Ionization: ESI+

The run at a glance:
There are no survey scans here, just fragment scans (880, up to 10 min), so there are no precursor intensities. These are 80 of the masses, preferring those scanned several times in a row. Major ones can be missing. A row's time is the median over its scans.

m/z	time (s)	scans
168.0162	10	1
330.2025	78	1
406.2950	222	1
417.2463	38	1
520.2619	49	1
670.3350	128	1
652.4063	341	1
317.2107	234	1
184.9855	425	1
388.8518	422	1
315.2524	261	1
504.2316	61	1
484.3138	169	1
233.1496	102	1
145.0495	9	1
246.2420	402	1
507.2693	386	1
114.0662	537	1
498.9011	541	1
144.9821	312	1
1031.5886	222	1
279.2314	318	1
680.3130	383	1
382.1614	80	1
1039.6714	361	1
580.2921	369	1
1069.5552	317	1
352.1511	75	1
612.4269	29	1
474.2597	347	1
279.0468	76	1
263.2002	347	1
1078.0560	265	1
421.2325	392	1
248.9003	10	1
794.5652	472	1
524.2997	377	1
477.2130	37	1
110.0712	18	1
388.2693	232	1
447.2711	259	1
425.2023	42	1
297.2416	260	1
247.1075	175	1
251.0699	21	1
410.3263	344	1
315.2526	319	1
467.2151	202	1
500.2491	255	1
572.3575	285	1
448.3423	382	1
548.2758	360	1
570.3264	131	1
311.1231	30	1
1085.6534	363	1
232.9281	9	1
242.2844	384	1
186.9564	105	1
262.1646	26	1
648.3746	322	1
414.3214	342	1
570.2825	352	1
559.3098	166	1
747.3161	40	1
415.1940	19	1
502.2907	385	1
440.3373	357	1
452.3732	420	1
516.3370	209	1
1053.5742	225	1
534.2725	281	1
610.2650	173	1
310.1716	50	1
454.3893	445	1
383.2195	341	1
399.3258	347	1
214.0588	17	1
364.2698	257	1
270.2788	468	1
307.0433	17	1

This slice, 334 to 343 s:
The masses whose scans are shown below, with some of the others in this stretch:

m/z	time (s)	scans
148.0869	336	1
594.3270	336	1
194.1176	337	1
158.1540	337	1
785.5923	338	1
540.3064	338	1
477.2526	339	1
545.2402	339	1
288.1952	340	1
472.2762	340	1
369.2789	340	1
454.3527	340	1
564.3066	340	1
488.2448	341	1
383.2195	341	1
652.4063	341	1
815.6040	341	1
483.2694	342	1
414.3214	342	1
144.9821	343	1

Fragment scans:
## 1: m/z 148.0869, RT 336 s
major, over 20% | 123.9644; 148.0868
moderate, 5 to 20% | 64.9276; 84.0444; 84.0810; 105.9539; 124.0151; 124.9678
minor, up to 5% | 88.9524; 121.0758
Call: Ion formula probably C8H10N3+. A better scan would help confirm this.

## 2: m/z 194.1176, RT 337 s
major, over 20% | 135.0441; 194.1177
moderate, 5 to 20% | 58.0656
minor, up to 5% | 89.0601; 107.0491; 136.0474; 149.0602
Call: Neutral losses: C3H9N to 135.0441. Fragments: 135.0441 C8H7O2+, 107.0491 C7H7O+, 58.0656 C3H8N+. [M]+ of C11H16NO2; best candidate, uncertain: (4-carboxyphenyl)methyl-trimethylazanium, C[N+](C)(C)Cc1ccc(C(=O)O)cc1.
Possible structures for C11H16NO2 [M]+ (probability): (4-carboxyphenyl)methyl-trimethylazanium, C[N+](C)(C)Cc1ccc(C(=O)O)cc1 (58%); (3-carboxyphenyl)methyl-trimethylazanium, C[N+](C)(C)Cc1cccc(C(=O)O)c1 (6%); not listed (36%)

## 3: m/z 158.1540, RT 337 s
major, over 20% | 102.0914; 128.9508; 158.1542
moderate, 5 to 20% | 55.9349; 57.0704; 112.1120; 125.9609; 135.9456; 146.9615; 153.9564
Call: Neutral losses: C2H6O to 112.1120, C4H8 to 102.0914. Likely formula C9H19NO ([M+H]+, ion C9H20NO+).

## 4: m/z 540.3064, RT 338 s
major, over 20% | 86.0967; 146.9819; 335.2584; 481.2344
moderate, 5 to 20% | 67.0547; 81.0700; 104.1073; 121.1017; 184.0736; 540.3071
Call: Neutral losses: C3H9N to 481.2344. Assigned ions: 481.2344 C23H39NaO7P+, 335.2584 C21H35O3+, 146.9819 C2H5NaO4P+, 86.0967 C5H12N+. Tentatively the lipid LPC 18:3 (C26H48NO7P, [M+Na]+).

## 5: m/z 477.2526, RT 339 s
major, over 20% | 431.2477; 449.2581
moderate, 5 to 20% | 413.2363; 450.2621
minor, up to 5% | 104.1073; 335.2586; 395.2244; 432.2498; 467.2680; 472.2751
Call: Neutral losses: CO to 449.2581, CH2O2 to 431.2477. Ranked ion formulas (unconfirmed): C32H33N2O2+, score 0.50; C24H37N4O4S+, score 0.10. Top candidate: [M+H]+ of C32H32N2O2. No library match.

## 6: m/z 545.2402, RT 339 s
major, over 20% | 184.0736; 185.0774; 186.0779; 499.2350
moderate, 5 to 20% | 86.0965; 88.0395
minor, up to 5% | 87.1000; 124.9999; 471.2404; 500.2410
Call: Neutral losses: CH2O2 to 499.2350. By mass alone: 88.0395 C3H6NO2+, 86.0965 C5H12N+. No confident formula. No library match.

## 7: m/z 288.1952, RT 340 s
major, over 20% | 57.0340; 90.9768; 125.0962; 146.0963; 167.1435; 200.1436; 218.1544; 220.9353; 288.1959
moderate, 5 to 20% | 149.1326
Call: Ion formula probably C18H26NO2+. A better scan would help confirm this.

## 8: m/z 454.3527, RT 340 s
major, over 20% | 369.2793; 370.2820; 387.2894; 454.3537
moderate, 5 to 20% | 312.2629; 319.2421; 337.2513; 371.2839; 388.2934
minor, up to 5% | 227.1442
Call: Assigned ions: 387.2894 C25H39O3+, 369.2793 C25H37O2+, 227.1442 C16H19O+. Likely formula C26H44O5 ([M+NH4]+, ion C26H48NO5+). Likely class: Steroids and steroid derivatives.
Possible structures for C26H44O5 [M+NH4]+ (probability): COC(=O)CCC(C)C1CCC2C3C(OC)CC4CC(O)CCC4(C)C3CC(O)C12C (21%); COC(=O)CCC(C)C1CCC2C3C(O)CC4CC(O)CCC4(C)C3CC(OC)C12C (19%); COC(=O)CCC(C)C1CCC2C3C(O)CC4CC(OC)CCC4(C)C3CC(O)C12C (12%); not listed (48%)

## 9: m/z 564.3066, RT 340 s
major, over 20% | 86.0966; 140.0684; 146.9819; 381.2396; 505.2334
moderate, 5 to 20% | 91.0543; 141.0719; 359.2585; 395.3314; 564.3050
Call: Neutral losses: C3H9N to 505.2334. Assigned product ions: 505.2334 C25H39NaO7P+, 359.2585 C23H35O3+, 146.9819 C2H5NaO4P+, 140.0684 C5H11NNaO2+, 91.0543 C7H7+, 86.0966 C5H12N+. Probably LPC 20:5, C28H48NO7P, as [M+Na]+.

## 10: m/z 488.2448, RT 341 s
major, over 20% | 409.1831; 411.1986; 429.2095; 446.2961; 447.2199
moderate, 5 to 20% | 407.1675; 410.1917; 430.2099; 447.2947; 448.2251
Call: No confident formula. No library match.

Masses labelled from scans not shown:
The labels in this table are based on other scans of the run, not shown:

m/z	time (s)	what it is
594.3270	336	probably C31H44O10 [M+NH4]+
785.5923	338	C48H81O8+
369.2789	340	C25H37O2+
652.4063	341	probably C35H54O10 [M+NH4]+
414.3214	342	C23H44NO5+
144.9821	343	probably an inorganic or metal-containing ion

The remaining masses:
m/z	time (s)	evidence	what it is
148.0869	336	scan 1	tentatively C8H10N3+
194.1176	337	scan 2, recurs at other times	tentatively (4-carboxyphenyl)methyl-trimethylazanium, C11H16NO2 [M]+, usually a lab contaminant (perhaps background, or a peak's tail)
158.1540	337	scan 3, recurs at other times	probably C9H19NO [M+H]+ (perhaps background, or a peak's tail)
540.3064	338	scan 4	tentatively LPC 18:3, C26H48NO7P [M+Na]+
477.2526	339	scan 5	unlabelled
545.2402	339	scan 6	unlabelled
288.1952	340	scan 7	tentatively C18H26NO2+
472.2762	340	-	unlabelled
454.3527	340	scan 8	probably C26H44O5 [M+NH4]+
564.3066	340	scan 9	likely LPC 20:5, C28H48NO7P [M+Na]+
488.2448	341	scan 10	unlabelled
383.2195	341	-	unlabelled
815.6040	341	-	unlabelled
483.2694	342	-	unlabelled